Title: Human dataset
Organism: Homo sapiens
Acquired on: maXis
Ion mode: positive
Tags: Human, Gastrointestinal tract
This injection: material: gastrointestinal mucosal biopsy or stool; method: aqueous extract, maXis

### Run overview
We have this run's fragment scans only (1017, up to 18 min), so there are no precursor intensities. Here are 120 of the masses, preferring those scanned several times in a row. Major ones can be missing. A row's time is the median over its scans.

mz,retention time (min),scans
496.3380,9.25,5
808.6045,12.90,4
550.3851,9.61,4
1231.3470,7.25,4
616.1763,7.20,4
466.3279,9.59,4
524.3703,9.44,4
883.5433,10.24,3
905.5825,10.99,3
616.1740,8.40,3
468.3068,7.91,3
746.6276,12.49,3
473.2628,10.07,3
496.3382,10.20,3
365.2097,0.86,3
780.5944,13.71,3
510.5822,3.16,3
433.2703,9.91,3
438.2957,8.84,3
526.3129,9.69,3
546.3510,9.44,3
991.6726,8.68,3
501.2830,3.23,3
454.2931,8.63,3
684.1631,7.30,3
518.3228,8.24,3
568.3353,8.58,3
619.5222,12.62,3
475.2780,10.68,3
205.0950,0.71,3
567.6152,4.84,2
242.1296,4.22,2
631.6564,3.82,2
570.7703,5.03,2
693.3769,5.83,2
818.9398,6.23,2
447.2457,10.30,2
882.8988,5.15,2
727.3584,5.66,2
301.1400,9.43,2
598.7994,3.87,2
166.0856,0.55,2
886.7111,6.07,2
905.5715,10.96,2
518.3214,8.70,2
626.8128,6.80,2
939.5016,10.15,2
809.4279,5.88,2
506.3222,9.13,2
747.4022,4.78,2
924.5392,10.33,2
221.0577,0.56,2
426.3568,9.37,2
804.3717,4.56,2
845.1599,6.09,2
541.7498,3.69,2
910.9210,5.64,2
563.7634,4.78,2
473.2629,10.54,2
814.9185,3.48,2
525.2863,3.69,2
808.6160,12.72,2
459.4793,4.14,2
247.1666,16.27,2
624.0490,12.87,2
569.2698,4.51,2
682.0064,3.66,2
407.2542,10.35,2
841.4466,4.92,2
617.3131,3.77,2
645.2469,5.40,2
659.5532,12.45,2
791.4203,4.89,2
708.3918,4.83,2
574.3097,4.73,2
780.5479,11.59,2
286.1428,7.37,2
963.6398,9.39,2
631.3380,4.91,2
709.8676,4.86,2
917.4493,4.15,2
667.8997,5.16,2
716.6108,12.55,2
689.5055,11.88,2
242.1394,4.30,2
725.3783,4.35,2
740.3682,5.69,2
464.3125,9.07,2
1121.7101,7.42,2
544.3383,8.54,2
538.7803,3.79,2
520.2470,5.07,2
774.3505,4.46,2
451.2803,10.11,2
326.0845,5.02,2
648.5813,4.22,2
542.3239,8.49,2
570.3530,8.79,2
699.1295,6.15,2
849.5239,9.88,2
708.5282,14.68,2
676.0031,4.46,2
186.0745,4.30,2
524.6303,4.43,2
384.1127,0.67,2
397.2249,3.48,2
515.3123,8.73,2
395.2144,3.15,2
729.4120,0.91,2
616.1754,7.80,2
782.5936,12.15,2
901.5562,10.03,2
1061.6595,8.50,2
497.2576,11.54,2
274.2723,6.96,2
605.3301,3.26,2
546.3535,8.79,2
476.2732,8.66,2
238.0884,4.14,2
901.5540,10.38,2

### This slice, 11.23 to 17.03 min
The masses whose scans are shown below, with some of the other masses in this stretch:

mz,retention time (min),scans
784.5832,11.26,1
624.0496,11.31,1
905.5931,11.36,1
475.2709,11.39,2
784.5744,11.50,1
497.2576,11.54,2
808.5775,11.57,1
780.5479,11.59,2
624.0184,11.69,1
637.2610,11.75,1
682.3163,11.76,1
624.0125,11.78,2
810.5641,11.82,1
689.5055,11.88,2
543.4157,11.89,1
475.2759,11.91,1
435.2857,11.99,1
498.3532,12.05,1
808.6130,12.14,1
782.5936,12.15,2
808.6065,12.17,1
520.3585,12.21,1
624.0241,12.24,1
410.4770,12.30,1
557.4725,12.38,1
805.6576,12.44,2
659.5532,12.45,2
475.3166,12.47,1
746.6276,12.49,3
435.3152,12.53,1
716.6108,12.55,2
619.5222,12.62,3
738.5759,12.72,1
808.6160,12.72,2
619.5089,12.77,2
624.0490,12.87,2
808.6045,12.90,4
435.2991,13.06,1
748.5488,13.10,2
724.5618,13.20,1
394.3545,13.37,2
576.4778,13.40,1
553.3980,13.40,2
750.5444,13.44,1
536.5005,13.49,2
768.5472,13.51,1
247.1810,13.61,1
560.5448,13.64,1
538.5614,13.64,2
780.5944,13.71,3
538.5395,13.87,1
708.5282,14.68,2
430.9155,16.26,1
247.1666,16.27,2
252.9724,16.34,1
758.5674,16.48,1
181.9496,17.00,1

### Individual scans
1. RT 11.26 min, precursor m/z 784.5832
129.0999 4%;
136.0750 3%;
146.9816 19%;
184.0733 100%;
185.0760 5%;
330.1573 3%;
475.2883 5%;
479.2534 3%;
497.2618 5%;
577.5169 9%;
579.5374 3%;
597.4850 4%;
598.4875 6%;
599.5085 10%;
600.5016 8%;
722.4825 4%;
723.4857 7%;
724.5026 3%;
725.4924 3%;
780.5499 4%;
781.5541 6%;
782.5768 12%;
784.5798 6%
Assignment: Ion C44H83NO8P+, likely [M+H]+ of C44H82NO8P; structure open. Confidence 0.97.
Peak formulas, by exact mass: 598.4875 C35H69NO4P+ | 577.5169 C37H69O4+

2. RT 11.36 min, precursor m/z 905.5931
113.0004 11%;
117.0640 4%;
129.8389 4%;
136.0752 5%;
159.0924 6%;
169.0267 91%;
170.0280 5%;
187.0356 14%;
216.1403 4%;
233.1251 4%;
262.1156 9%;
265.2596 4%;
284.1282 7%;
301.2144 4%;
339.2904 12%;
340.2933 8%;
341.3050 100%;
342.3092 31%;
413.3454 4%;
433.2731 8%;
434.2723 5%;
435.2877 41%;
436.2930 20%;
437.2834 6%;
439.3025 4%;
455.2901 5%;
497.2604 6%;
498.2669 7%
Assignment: Ion formula C44H91O14P2+; adduct and structure open. Confidence 0.92.
Peak formulas, by exact mass: 439.3025 C25H43O6+ | 341.3050 C21H41O3+ | 301.2144 C20H29O2+ | 187.0356 C4H12O6P+ | 113.0004 CH6O4P+

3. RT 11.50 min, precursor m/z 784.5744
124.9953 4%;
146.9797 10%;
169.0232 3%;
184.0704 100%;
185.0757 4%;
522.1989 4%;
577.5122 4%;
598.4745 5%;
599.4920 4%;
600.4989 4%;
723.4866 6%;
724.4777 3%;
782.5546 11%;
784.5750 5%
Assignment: Ion formula probably C42H82NNaO8P+. The selected precursor is its M+2 isotope peak. Confidence 0.65.

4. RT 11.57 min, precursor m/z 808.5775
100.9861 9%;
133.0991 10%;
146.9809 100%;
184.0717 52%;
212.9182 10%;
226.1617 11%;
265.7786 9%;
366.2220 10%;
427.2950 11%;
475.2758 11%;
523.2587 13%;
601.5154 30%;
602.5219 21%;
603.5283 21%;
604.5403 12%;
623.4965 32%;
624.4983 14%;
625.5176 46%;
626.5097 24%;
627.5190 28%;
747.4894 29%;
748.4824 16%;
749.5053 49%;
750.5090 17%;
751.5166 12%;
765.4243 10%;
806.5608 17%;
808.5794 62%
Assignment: Ion formula probably C46H83NO8P+. Confidence 0.59.
Peak formulas, by exact mass: 808.5794 C46H83NO8P+ precursor | 751.5166 C43H76O8P+ | 749.5053 C43H74O8P+ | 603.5283 C39H71O4+ | 602.5219 C35H73NO4P+ | 601.5154 C39H69O4+ | 475.2758 C24H44O7P+ | 184.0717 C5H15NO4P+ | 133.0991 C10H13+ | 100.9861 C3HO4+

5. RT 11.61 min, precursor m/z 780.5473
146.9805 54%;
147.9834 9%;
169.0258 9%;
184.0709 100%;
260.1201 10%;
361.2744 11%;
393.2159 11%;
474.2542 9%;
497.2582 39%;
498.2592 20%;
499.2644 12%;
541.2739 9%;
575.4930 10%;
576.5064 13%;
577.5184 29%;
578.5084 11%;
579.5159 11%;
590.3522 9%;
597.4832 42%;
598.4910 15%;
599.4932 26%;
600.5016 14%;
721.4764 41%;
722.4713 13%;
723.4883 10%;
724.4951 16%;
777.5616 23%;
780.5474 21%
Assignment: Ion formula probably C42H80NNaO8P+. Confidence 0.89.
Peak formulas, by exact mass: 780.5474 C42H80NNaO8P+ precursor | 723.4883 C39H73NaO8P+ | 722.4713 C38H70NNaO8P+ | 721.4764 C39H71NaO8P+ | 600.5016 C33H72NNaO4P+ | 498.2592 C23H42NNaO7P+ | 497.2582 C24H43NaO7P+ | 474.2542 C21H42NNaO7P+ | 146.9805 C2H5NaO4P+

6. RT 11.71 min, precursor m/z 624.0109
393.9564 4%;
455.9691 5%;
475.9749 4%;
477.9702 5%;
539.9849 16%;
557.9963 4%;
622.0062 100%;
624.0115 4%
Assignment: Likely inorganic or metal-containing ion. Confidence 0.80.

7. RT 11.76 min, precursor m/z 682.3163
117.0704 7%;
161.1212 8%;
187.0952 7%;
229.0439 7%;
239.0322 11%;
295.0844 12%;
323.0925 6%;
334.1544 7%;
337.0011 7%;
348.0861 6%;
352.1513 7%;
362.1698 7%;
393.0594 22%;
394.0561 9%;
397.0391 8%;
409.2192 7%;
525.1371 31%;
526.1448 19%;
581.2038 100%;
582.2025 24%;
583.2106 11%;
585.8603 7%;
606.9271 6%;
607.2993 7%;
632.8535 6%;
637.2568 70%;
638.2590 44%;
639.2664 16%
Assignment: Precursor loses C2H7N to 637.2568. Fragments with one fitting formula: 117.0704 C9H9+. Formula: undetermined. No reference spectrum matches.

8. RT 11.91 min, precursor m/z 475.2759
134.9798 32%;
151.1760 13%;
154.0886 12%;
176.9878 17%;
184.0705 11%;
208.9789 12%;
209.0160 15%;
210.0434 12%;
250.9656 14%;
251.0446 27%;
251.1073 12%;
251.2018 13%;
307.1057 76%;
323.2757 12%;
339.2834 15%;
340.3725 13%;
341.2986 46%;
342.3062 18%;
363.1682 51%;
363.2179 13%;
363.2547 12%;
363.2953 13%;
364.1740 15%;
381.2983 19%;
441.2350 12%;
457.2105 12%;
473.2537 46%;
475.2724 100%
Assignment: Ion formula probably C22H45NaO7P+. A better scan would help confirm this.

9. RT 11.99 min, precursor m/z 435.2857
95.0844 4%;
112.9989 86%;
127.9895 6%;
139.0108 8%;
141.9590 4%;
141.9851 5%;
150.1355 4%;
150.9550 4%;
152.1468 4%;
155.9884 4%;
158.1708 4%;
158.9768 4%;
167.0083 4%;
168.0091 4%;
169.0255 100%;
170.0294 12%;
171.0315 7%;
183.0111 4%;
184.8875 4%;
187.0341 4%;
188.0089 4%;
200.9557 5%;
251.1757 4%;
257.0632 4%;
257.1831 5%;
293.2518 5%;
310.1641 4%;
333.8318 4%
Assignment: Ion C22H44O6P+, likely [M+H]+ of C22H43O6P; structure open. A better scan would help confirm this. Confidence 0.91.
Possible structures for C22H43O6P [M+H]+ (probability): CCCCCCCCC=CCCCCCCC=COCC(O)COP(=O)(O)OC (in silico) 0.13 | none of these 0.87
Peak formulas, by exact mass: 169.0255 C4H10O5P+ | 112.9989 CH6O4P+

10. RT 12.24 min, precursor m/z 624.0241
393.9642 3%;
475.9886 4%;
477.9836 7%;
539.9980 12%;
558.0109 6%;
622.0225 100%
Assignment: Likely inorganic or metal-containing ion. A better scan would help confirm this. Confidence 0.70.

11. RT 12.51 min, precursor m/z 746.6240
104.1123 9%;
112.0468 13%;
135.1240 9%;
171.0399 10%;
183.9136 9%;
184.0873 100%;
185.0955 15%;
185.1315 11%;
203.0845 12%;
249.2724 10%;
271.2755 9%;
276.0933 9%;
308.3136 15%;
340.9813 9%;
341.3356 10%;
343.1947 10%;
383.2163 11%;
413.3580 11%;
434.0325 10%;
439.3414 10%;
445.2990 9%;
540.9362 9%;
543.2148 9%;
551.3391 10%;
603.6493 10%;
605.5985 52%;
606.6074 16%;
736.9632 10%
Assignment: Precursor loses C2H8NO4P to 605.5985. Formula: undetermined. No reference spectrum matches.

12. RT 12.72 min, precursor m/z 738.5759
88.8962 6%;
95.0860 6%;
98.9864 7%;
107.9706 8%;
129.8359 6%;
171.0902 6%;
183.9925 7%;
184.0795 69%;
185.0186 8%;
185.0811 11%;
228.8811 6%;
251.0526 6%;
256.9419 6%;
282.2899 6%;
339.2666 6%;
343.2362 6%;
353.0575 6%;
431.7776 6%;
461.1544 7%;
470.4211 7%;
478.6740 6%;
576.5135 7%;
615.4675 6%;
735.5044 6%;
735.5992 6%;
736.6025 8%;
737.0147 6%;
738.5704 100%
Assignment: Fragments with one fitting formula: 95.0860 C7H11+. Formula candidates: C43H81NO6P+ 0.24. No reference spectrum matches.

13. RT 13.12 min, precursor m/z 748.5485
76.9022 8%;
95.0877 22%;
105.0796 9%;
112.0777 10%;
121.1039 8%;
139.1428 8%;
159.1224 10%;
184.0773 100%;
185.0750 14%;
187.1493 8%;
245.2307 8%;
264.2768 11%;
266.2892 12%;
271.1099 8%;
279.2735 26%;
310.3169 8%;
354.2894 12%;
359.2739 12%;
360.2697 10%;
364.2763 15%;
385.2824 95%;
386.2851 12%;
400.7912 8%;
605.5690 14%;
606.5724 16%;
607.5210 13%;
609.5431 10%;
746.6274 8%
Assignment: Ion formula probably C40H79NO9P+.

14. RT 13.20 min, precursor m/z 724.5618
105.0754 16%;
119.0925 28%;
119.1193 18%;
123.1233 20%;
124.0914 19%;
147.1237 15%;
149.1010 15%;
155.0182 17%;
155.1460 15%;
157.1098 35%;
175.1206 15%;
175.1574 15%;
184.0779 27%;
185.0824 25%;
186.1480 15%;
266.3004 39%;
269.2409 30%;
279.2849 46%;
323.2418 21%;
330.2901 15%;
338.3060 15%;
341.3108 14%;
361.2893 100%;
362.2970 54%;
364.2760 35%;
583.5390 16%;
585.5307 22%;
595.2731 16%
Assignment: Precursor loses C2H8NO4P to 583.5390. Fragments with one fitting formula: 147.1237 C5H15N4O+. Formula: undetermined. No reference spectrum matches.

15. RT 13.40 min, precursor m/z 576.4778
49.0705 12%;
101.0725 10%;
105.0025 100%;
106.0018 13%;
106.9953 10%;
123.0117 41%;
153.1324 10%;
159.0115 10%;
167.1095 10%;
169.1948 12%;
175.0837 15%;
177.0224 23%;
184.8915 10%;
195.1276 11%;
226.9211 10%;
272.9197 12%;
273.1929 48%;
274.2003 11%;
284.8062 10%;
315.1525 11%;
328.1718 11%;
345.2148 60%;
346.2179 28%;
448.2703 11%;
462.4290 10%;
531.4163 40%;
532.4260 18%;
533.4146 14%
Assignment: Precursor loses C2H7N to 531.4163. Fragments with one fitting formula: 169.1948 C12H25+. Formula: undetermined. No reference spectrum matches.

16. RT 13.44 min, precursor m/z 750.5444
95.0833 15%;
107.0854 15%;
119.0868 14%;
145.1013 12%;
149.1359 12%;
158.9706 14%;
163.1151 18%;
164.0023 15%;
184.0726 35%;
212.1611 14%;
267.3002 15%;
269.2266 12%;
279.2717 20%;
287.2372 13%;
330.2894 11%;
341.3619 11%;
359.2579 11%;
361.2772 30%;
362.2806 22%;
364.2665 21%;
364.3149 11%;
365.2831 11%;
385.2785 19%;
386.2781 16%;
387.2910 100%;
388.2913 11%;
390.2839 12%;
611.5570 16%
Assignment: Ion C43H77NO7P+, likely [M+H]+ of C43H76NO7P; structure open. Confidence 0.76.
Peak formulas, by exact mass: 386.2781 C21H41NO3P+ | 365.2831 C26H37O+ | 359.2579 C23H35O3+ | 287.2372 C20H31O+ | 269.2266 C20H29+ | 184.0726 C5H15NO4P+ | 145.1013 C11H13+ | 107.0854 C8H11+

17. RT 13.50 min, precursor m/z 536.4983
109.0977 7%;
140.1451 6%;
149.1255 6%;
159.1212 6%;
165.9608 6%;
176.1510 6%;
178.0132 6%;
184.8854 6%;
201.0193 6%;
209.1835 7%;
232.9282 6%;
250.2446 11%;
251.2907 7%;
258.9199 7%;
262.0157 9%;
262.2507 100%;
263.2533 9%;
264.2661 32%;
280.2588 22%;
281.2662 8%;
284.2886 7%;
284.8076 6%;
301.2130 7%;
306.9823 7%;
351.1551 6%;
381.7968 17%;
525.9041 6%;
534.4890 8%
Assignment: Ion C34H66NO3+, likely [M+H]+ of C34H65NO3; structure open. Confidence 0.76.
Peak formulas, by exact mass: 264.2661 C18H34N+ | 262.2507 C18H32N+

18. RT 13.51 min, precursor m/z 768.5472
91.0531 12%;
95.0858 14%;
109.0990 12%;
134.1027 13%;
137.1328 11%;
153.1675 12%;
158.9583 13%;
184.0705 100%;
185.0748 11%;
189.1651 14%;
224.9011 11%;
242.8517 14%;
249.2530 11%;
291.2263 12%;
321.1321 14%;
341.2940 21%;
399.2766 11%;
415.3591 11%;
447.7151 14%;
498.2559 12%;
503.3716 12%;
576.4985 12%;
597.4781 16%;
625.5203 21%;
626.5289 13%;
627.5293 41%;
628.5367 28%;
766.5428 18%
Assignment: Ion formula probably C43H79NO8P+. Confidence 0.61.
Peak formulas, by exact mass: 628.5367 C37H75NO4P+ | 627.5293 C41H71O4+ | 625.5203 C41H69O4+ | 597.4781 C32H70O7P+ | 503.3716 C31H51O5+ | 498.2559 C25H41NO7P+ | 137.1328 C10H17+ | 95.0858 C7H11+ | 91.0531 C7H7+

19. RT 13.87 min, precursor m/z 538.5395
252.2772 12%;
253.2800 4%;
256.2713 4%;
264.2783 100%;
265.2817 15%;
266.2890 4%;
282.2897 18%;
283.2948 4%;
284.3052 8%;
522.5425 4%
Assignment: Ion formula probably C34H69N2O2+. The selected precursor is its M+1 isotope peak. Confidence 0.59.

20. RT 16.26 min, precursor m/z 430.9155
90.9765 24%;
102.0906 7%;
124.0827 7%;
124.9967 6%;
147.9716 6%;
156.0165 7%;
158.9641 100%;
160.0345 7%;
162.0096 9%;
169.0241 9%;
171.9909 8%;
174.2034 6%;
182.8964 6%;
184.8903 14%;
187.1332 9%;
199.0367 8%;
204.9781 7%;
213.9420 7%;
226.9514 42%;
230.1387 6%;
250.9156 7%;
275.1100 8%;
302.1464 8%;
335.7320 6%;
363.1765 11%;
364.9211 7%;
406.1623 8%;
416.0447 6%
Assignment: Likely salt cluster ion. A better scan would help confirm this. Confidence 0.75.

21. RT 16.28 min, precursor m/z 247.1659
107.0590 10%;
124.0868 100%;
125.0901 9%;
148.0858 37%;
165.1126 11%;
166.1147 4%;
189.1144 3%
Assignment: Ion formula probably C12H19N6+. Confidence 0.74.
Peak formulas, by exact mass: 165.1126 C8H13N4+ | 148.0858 C8H10N3+ | 124.0868 C6H10N3+ | 107.0590 C6H7N2+

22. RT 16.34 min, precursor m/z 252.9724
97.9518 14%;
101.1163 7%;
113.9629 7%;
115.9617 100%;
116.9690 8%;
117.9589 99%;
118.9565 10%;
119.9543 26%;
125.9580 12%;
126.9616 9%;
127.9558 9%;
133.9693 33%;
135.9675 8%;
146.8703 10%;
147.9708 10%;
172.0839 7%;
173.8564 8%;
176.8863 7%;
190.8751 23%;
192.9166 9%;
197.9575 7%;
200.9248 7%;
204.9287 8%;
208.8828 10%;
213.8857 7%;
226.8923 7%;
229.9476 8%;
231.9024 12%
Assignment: Likely inorganic or metal-containing ion. Confidence 0.80.

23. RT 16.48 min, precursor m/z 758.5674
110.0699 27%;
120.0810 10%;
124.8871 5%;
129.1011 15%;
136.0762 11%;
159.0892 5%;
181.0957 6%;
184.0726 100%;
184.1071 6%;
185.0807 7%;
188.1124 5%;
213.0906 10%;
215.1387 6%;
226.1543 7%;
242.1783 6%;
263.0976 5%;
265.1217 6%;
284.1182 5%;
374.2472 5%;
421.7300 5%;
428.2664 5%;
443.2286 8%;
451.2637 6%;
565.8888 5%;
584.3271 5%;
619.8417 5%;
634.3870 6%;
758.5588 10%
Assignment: Level 3: PC 34:2 | C42H80NO8P | [M+H]+.
Peak formulas, by exact mass: 758.5588 C42H81NO8P+ precursor | 374.2472 C26H32NO+ | 265.1217 C18H17O2+ | 226.1543 C9H25NO3P+ | 213.0906 C14H13O2+ | 185.0807 C9H13O4+ | 184.1071 C6H19NO3P+ | 184.0726 C5H15NO4P+ | 136.0762 C8H10NO+

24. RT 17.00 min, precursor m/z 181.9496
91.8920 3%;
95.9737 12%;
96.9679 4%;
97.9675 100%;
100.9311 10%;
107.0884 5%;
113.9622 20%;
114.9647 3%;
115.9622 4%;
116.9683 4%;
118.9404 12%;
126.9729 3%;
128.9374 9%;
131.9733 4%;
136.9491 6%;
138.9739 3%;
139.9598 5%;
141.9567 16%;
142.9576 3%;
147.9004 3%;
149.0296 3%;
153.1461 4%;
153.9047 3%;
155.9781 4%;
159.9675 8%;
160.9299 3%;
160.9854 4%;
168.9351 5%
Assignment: Likely inorganic or metal-containing ion. Confidence 0.80.

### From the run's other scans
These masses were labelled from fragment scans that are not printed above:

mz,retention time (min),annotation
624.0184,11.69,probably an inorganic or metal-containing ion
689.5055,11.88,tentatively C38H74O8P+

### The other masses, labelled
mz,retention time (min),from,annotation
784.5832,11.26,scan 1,probably C44H82NO8P [M+H]+
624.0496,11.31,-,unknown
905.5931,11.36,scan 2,C44H91O14P2+
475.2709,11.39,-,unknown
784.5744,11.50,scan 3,perhaps an isotope peak of C42H82NNaO8P+
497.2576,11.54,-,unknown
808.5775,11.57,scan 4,tentatively C46H83NO8P+
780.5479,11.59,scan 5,tentatively C42H80NNaO8P+
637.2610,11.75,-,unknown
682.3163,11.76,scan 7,unknown
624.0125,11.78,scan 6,probably an inorganic or metal-containing ion
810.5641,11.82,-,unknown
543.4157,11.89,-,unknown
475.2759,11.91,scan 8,tentatively C22H45NaO7P+
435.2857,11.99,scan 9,probably C22H43O6P [M+H]+
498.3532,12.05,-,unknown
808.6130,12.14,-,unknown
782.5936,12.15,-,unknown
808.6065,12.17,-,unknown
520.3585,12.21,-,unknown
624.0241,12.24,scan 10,probably an inorganic or metal-containing ion
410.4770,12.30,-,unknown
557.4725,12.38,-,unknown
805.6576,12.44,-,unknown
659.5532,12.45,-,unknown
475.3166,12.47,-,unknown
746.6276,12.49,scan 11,unknown
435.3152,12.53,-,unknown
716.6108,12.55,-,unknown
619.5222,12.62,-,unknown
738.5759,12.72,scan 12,unknown
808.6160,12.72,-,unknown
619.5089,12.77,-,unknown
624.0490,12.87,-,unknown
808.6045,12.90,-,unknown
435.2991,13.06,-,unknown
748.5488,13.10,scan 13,tentatively C40H79NO9P+
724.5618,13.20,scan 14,unknown
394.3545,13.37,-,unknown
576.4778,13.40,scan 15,unknown
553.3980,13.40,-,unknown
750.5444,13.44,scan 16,probably C43H76NO7P [M+H]+
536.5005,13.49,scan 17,probably C34H65NO3 [M+H]+
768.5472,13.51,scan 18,tentatively C43H79NO8P+
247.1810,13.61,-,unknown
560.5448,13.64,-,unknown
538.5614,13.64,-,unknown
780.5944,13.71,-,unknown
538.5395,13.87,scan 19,perhaps an isotope peak of C34H69N2O2+
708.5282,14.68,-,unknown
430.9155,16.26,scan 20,probably a salt cluster ion
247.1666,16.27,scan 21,tentatively C12H19N6+
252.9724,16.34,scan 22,probably an inorganic or metal-containing ion
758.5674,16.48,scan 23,"PC 34:2, C42H80NO8P [M+H]+"
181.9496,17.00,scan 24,probably an inorganic or metal-containing ion